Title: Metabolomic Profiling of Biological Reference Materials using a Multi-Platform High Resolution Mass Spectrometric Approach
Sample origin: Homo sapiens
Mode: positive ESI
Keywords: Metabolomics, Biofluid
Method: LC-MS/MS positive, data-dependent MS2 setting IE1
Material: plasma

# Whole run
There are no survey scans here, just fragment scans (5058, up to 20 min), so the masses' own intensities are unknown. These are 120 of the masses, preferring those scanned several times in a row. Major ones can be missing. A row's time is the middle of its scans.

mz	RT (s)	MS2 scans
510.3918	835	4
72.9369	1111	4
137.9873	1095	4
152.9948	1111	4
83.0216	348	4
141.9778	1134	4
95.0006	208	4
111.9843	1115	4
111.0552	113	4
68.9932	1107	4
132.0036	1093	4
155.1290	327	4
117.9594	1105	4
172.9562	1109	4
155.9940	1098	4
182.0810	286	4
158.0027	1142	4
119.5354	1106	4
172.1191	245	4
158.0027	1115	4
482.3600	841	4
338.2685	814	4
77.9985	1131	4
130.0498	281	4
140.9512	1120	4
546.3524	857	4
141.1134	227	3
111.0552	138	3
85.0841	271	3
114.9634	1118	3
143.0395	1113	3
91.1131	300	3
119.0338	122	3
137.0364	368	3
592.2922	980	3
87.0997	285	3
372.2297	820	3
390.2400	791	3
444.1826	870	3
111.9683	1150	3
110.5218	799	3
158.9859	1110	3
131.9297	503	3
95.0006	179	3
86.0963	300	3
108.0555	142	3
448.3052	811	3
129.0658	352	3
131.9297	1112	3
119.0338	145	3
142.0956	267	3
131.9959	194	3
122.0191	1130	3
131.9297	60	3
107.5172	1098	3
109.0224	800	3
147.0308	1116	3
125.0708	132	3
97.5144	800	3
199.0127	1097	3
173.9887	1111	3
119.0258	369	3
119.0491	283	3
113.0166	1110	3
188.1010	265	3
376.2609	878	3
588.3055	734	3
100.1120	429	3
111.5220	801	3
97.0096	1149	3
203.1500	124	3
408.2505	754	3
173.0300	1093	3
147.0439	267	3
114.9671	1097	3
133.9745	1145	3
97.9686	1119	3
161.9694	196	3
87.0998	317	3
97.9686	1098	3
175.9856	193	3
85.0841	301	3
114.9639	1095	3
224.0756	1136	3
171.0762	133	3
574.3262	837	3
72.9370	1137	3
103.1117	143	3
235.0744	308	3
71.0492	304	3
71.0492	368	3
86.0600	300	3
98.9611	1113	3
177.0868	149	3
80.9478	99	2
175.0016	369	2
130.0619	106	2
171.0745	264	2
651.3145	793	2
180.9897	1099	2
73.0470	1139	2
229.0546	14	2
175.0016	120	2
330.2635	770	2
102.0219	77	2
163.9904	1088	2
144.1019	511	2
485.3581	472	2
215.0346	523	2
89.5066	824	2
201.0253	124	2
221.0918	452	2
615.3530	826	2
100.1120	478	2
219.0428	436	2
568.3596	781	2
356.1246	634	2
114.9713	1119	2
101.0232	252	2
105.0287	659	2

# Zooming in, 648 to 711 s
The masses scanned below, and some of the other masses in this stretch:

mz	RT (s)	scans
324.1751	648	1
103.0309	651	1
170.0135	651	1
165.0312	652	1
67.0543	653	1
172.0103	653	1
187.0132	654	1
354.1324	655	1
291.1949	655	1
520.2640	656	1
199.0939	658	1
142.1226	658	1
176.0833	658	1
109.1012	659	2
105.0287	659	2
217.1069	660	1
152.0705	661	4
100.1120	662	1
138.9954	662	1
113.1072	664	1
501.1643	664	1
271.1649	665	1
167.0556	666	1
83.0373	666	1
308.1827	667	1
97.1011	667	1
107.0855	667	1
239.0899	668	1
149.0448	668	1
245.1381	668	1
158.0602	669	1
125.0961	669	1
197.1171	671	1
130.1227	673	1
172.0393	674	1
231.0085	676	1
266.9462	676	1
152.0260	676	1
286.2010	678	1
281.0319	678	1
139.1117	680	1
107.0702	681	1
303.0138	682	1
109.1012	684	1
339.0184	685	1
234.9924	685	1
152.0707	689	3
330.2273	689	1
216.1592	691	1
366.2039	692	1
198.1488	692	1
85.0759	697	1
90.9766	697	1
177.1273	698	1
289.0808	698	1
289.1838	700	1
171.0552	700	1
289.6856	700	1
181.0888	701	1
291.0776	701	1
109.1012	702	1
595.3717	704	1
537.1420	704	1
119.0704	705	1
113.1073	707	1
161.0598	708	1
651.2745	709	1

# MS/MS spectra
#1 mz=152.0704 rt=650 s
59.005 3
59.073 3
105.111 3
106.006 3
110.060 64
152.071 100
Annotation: Ion C8H10NO2+, likely [M+H]+ of C8H9NO2; structure open. Confidence 0.97.
Annotated peaks:
  152.071 C8H10NO2+ (precursor)
  110.060 C6H8NO+ loss of C2H2O
Chance of each structure for C8H9NO2 [M+H]+:
  3-Acetamidophenol, CC(=O)Nc1cccc(O)c1: 0.30
  Acetaminophen, CC(=O)Nc1ccc(O)cc1: 0.04
  none of these: 0.66

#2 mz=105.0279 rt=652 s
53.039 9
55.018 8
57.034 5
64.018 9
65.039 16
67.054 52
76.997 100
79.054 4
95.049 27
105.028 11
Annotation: Mass differences fit C2H4 to 76.997.

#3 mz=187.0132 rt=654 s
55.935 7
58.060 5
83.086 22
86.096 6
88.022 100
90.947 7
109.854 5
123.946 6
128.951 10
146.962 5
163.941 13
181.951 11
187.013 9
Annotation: No confident match or formula.

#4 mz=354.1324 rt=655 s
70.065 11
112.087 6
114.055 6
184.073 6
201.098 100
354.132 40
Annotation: Candidate ion formulas, none certain: C15H21ClN5O3+, score 0.13. Fragments with one fitting formula: 114.055 C5H8NO2+, 112.087 C5H10N3+, 70.065 C4H8N+.

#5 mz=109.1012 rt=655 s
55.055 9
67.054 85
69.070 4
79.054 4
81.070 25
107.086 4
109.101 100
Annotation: Ion formula C8H13+; adduct and structure open. Confidence 1.00.
Annotated peaks:
  109.101 C8H13+ (precursor)
  81.070 C6H9+ loss of C2H4
  79.054 C6H7+ loss of C2H6
  69.070 C5H9+ loss of C3H4
  67.054 C5H7+ loss of C3H6
  55.055 C4H7+ loss of C4H6

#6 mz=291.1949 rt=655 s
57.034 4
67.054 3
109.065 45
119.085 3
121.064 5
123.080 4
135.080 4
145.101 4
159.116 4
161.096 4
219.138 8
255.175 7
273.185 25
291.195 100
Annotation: Ion formula C18H27O3+; adduct and structure open. Confidence 1.00.
Annotated peaks:
  291.195 C18H27O3+ (precursor)
  273.185 C18H25O2+ loss of H2O
  255.175 C18H23O+ loss of 2 H2O
  219.138 C14H19O2+ loss of C4H8O
  161.096 C11H13O+
  145.101 C11H13+
  135.080 C9H11O+
  123.080 C8H11O+
  121.064 C8H9O+
  119.085 C9H11+
  109.065 C7H9O+
  67.054 C5H7+
  57.034 C3H5O+

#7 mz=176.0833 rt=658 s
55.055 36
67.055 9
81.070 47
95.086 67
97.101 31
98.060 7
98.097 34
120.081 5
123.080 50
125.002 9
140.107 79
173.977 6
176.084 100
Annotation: Ion formula C8H15ClNO+; adduct and structure open. Confidence 0.94.
Annotated peaks:
  176.084 C8H15ClNO+ (precursor)
  140.107 C8H14NO+ loss of HCl
  98.097 C6H12N+ loss of C2H3ClO
  98.060 C5H8NO+ loss of C3H7Cl
  97.101 C7H13+ loss of CH2ClNO
  95.086 C7H11+ loss of CH4ClNO
  81.070 C6H9+ loss of C2H6ClNO
  67.055 C5H7+
  55.055 C4H7+

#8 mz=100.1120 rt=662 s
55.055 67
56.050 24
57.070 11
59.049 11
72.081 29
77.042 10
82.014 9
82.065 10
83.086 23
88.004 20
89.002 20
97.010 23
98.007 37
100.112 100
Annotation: Ion C6H14N+, likely [M+H]+ of C6H13N; structure open.

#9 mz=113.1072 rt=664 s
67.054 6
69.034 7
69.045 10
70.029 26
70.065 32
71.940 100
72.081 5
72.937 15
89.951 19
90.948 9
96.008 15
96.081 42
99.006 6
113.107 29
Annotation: Tentative composition C6H13N2+.

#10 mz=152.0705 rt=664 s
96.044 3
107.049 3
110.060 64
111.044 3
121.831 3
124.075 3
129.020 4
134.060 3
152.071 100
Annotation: Ion formula C8H10NO2+; adduct and structure open. Confidence 1.00.
Annotated peaks:
  152.071 C8H10NO2+ (precursor)
  134.060 C8H8NO+ loss of H2O
  124.075 C7H10NO+ loss of CO
  111.044 C6H7O2+ loss of C2H3N
  110.060 C6H8NO+ loss of C2H2O
  107.049 C7H7O+ loss of CH3NO
  96.044 C5H6NO+ loss of C3H4O

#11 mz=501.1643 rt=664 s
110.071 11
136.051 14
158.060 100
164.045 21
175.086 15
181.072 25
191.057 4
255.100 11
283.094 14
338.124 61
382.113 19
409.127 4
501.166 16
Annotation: Candidate ion formulas, none certain: C20H29N4O9S+, score 0.10. Fragments with one fitting formula: 110.071 C5H8N3+.

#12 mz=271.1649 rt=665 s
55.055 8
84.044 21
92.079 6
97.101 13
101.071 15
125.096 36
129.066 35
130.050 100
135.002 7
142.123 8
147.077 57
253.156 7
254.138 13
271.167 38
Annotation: FA 8:1 amide of glutamine, C13H22N2O4, [M+H]+ (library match).
Annotated peaks:
  271.167 C13H23N2O4+ (precursor)
  254.138 C13H20NO4+ loss of NH3
  147.077 C5H11N2O3+
  142.123 C8H16NO+
  130.050 C5H8NO3+
  129.066 C5H9N2O2+
  125.096 C8H13O+
  101.071 C4H9N2O+
  97.101 C7H13+
  84.044 C4H6NO+
  55.055 C4H7+

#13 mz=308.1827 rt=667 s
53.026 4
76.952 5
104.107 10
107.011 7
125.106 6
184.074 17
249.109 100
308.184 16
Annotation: Probably CAR 8:1, C15H27NO4, as [M+Na]+. Confidence 0.77.
Annotated peaks:
  308.184 C15H27NNaO4+ (precursor)
  249.109 C12H18NaO4+ loss of C3H9N
  107.011 C4H4NaO2+
  104.107 C5H14NO+

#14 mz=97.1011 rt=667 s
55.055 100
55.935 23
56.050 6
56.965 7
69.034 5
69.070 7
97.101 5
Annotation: Ion formula C7H13+; adduct and structure open. This scan alone may not settle the call. Confidence 0.97.
Annotated peaks:
  97.101 C7H13+ (precursor)
  69.070 C5H9+ loss of C2H4
  55.055 C4H7+ loss of C3H6

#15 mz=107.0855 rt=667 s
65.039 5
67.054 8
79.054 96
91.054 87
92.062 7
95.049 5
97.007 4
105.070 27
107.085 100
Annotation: Ion formula C8H11+; adduct and structure open. May be an in-source fragment. Confidence 1.00.
Annotated peaks:
  107.085 C8H11+ (precursor)
  91.054 C7H7+ loss of CH4
  79.054 C6H7+ loss of C2H4
  67.054 C5H7+ loss of C3H4
  65.039 C5H5+ loss of C3H6

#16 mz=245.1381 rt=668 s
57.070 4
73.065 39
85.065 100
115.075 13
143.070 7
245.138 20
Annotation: Ion formula C12H21O5+; adduct and structure open. Confidence 0.98.
Annotated peaks:
  245.138 C12H21O5+ (precursor)
  143.070 C7H11O3+
  115.075 C6H11O2+
  85.065 C5H9O+
  73.065 C4H9O+
  57.070 C4H9+

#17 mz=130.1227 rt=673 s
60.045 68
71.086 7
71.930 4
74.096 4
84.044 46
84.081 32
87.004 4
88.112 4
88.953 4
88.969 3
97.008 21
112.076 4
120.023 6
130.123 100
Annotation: Ion C7H16NO+, likely [M+H]+ of C7H15NO; structure open. Confidence 0.92.
Annotated peaks:
  130.123 C7H16NO+ (precursor)
  88.112 C5H14N+ loss of C2H2O
  84.081 C5H10N+ loss of C2H6O
  74.096 C4H12N+ loss of C3H4O
  71.086 C5H11+ loss of C2H5NO
  60.045 C2H6NO+ loss of C5H10
Chance of each structure for C7H15NO [M+H]+:
  N-(2-methylbutyl)acetamide, CCC(C)CNC(C)=O: 0.11
  N-pentylacetamide, CCCCCNC(C)=O: 0.09
  N-(3-Methylbutyl)acetamide, CC(=O)NCCC(C)C: 0.07
  none of these: 0.73

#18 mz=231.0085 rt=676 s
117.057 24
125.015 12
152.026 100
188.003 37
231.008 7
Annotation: Ion C9H9Cl2N2O+, likely [M+H]+ of C9H8Cl2N2O; structure open. Confidence 0.82.
Annotated peaks:
  231.008 C9H9Cl2N2O+ (precursor)
  188.003 C8H8Cl2N+ loss of HNCO
  152.026 C8H7ClN+ loss of CH2ClNO
  125.015 C7H6Cl+
  117.057 C8H7N+•

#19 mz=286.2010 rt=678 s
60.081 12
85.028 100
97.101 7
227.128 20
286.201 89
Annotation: Ion formula C15H28NO4+; adduct and structure open. Confidence 1.00. Likely class: Fatty Acyls.
Annotated peaks:
  286.201 C15H28NO4+ (precursor)
  227.128 C12H19O4+ loss of C3H9N
  97.101 C7H13+
  85.028 C4H5O2+
  60.081 C3H10N+

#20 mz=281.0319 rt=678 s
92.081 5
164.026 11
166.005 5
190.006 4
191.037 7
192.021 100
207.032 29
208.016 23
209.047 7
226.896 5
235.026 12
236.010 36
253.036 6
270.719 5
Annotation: Ion formula C12H10ClN2O4+; adduct and structure open. Confidence 1.00.
Annotated peaks:
  236.010 C11H7ClNO3+ loss of CH3NO
  235.026 C11H8ClN2O2+ loss of CH2O2
  209.047 C10H10ClN2O+ loss of C2O3
  208.016 C10H7ClNO2+ loss of C2H3NO2
  207.032 C10H8ClN2O+ loss of C2H2O3
  192.021 C10H7ClNO+ loss of C2H3NO3
  191.037 C10H8ClN2+ loss of C2H2O4
  190.006 C10H5ClNO+ loss of C2H5NO3
  166.005 C8H5ClNO+
  164.026 C9H7ClN+
Chance of each structure for C12H9ClN2O4 [M+H]+:
  O=C1NC2(C(=O)O)CCC(=O)N2c2ccc(Cl)cc21: 0.10
  none of these: 0.90

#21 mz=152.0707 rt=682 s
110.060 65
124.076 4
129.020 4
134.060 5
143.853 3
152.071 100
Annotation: [M+H]+ of C8H9NO2, probably Acetaminophen, CC(=O)Nc1ccc(O)cc1. Confidence 0.71.
Annotated peaks:
  152.071 C8H10NO2+ (precursor)
  134.060 C8H8NO+ loss of H2O
  124.076 C7H10NO+ loss of CO
  110.060 C6H8NO+ loss of C2H2O
Chance of each structure for C8H9NO2 [M+H]+:
  Acetaminophen, CC(=O)Nc1ccc(O)cc1: 0.71
  none of these: 0.29

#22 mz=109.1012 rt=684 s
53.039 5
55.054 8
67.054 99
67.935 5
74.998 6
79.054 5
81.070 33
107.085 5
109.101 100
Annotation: Ion formula C8H13+; adduct and structure open. Confidence 1.00.
Annotated peaks:
  109.101 C8H13+ (precursor)
  81.070 C6H9+ loss of C2H4
  79.054 C6H7+ loss of C2H6
  67.054 C5H7+ loss of C3H6
  55.054 C4H7+ loss of C4H6
  53.039 C4H5+ loss of C4H8

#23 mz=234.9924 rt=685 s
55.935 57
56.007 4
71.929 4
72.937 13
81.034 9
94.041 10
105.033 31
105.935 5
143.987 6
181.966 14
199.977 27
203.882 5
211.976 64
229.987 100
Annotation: Reads as inorganic or metal-containing ion. Confidence 0.80.

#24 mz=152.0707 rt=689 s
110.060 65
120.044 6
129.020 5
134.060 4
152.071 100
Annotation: Ion formula C8H10NO2+; adduct and structure open. Confidence 1.00.
Annotated peaks:
  152.071 C8H10NO2+ (precursor)
  134.060 C8H8NO+ loss of H2O
  120.044 C7H6NO+ loss of CH4O
  110.060 C6H8NO+ loss of C2H2O

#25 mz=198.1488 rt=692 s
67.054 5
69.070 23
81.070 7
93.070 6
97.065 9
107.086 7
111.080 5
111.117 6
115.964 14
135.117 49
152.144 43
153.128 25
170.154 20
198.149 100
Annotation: Ion formula C11H20NO2+; adduct and structure open. Confidence 1.00.
Annotated peaks:
  198.149 C11H20NO2+ (precursor)
  170.154 C10H20NO+ loss of CO
  153.128 C10H17O+ loss of CH3NO
  152.144 C10H18N+ loss of CH2O2
  135.117 C10H15+ loss of CH5NO2
  111.117 C8H15+ loss of C3H5NO2
  111.080 C7H11O+ loss of C4H9NO
  107.086 C8H11+ loss of C3H9NO2
  97.065 C6H9O+
  93.070 C7H9+
  81.070 C6H9+
  69.070 C5H9+
  67.054 C5H7+
Chance of each structure for C11H19NO2 [M+H]+:
  azacyclododecane-2,12-dione, O=C1CCCCCCCCCC(=O)N1: 0.11
  none of these: 0.89

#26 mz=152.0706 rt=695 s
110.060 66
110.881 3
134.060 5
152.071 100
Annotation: Ion C8H10NO2+, likely [M+H]+ of C8H9NO2; structure open. Confidence 0.93.
Annotated peaks:
  152.071 C8H10NO2+ (precursor)
  134.060 C8H8NO+ loss of H2O
  110.060 C6H8NO+ loss of C2H2O
Chance of each structure for C8H9NO2 [M+H]+:
  Acetaminophen, CC(=O)Nc1ccc(O)cc1: 0.48
  none of these: 0.52

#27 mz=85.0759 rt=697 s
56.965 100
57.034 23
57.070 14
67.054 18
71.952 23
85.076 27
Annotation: Tentative composition C4H9N2+.

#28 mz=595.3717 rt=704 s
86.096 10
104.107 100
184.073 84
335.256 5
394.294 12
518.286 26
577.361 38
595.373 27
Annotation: Tentative composition C28H56N2O9P+. This ion alone may not settle the call. Confidence 0.51.
Annotated peaks:
  595.373 C28H56N2O9P+ (precursor)
  577.361 C28H54N2O8P+ loss of H2O
  518.286 C25H45NO8P+
  394.294 C23H40NO4+
  184.073 C5H15NO4P+
  104.107 C5H14NO+
  86.096 C5H12N+

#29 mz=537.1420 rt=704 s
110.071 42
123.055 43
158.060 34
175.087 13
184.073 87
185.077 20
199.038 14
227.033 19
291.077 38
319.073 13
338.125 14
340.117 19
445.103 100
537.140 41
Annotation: Fragments with one fitting formula: 123.055 C6H7N2O+, 110.071 C5H8N3+. Possible markers: 110.071 (histidine immonium).

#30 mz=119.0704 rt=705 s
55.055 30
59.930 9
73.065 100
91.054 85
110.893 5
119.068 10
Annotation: Ion C5H11O3+, likely [M+H]+ of C5H10O3; structure open. Confidence 0.98.
Annotated peaks:
  73.065 C4H9O+ loss of CH2O2
  55.055 C4H7+ loss of CH2O2 + H2O
Chance of each structure for C5H10O3 [M+H]+:
  2-Hydroxy-3-methylbutyric acid, CC(C)C(O)C(=O)O: 0.36
  CCCC(O)C(=O)O: 0.15
  2-hydroxy-2-methylbutyric acid, CCC(C)(O)C(=O)O: 0.08
  3-hydroxy-2,2-dimethylpropanoic acid, CC(C)(CO)C(=O)O: 0.04
  none of these: 0.37

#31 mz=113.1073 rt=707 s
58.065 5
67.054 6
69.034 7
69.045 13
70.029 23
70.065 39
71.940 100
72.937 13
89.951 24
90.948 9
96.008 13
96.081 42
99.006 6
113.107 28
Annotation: Tentative composition C6H13N2+.

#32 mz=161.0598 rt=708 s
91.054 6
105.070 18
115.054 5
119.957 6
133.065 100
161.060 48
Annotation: Ion formula C10H9O2+; adduct and structure open. May be an in-source fragment. Confidence 1.00.
Annotated peaks:
  161.060 C10H9O2+ (precursor)
  133.065 C9H9O+ loss of CO
  115.054 C9H7+ loss of CH2O2
  105.070 C8H9+ loss of C2O2
  91.054 C7H7+ loss of C3H2O2

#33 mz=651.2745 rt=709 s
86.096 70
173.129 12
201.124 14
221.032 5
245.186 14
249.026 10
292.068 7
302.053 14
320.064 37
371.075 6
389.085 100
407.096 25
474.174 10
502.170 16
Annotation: Fragments with one fitting formula: 173.129 C8H17N2O2+, 86.096 C5H12N+. Possible markers: 86.096 (leucine or isoleucine immonium).

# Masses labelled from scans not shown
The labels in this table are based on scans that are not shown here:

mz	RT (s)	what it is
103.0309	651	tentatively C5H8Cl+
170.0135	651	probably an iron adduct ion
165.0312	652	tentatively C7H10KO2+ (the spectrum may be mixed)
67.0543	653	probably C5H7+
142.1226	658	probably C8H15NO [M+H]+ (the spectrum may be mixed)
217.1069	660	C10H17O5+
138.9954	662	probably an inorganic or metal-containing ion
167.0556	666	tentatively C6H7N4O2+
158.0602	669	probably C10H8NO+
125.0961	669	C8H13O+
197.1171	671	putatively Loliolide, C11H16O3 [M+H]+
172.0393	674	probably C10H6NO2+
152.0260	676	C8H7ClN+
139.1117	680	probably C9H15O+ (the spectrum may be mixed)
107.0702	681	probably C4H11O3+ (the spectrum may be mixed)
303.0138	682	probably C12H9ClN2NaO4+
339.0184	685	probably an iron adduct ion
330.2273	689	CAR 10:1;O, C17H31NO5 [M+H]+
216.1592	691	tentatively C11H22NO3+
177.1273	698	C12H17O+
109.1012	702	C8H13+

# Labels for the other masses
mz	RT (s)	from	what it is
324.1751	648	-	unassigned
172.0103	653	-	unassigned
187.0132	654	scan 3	unassigned
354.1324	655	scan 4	unassigned
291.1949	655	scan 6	C18H27O3+
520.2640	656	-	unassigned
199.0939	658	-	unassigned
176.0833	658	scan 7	C8H15ClNO+
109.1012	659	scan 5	C8H13+
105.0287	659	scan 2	unassigned
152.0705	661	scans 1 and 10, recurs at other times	probably C8H9NO2 [M+H]+ (perhaps background, or a peak's tail)
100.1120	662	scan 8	probably C6H13N [M+H]+
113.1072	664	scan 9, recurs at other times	tentatively C6H13N2+ (perhaps background, or a peak's tail)
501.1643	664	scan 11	unassigned
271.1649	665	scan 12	putatively FA 8:1 amide of glutamine, C13H22N2O4 [M+H]+
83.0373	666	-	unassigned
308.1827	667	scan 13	likely CAR 8:1, C15H27NO4 [M+Na]+
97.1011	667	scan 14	probably C7H13+
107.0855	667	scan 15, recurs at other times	C8H11+ (perhaps background, or a peak's tail)
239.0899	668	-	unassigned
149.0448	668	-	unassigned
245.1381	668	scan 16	C12H21O5+
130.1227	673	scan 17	probably C7H15NO [M+H]+
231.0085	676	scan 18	probably C9H8Cl2N2O [M+H]+
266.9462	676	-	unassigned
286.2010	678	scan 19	C15H28NO4+
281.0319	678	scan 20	C12H10ClN2O4+
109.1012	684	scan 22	C8H13+
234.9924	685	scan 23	probably an inorganic or metal-containing ion
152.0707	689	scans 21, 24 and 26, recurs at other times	likely Acetaminophen, C8H9NO2 [M+H]+ (perhaps background, or a peak's tail)
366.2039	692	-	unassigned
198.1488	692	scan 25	C11H20NO2+
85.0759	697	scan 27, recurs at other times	tentatively C4H9N2+ (perhaps background, or a peak's tail)
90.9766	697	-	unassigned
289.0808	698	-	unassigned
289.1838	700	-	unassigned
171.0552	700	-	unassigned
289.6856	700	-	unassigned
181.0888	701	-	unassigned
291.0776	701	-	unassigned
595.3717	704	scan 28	tentatively C28H56N2O9P+
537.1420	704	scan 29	unassigned
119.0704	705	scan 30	probably C5H10O3 [M+H]+
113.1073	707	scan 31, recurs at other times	tentatively C6H13N2+ (perhaps background, or a peak's tail)
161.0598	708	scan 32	C10H9O2+
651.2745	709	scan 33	unassigned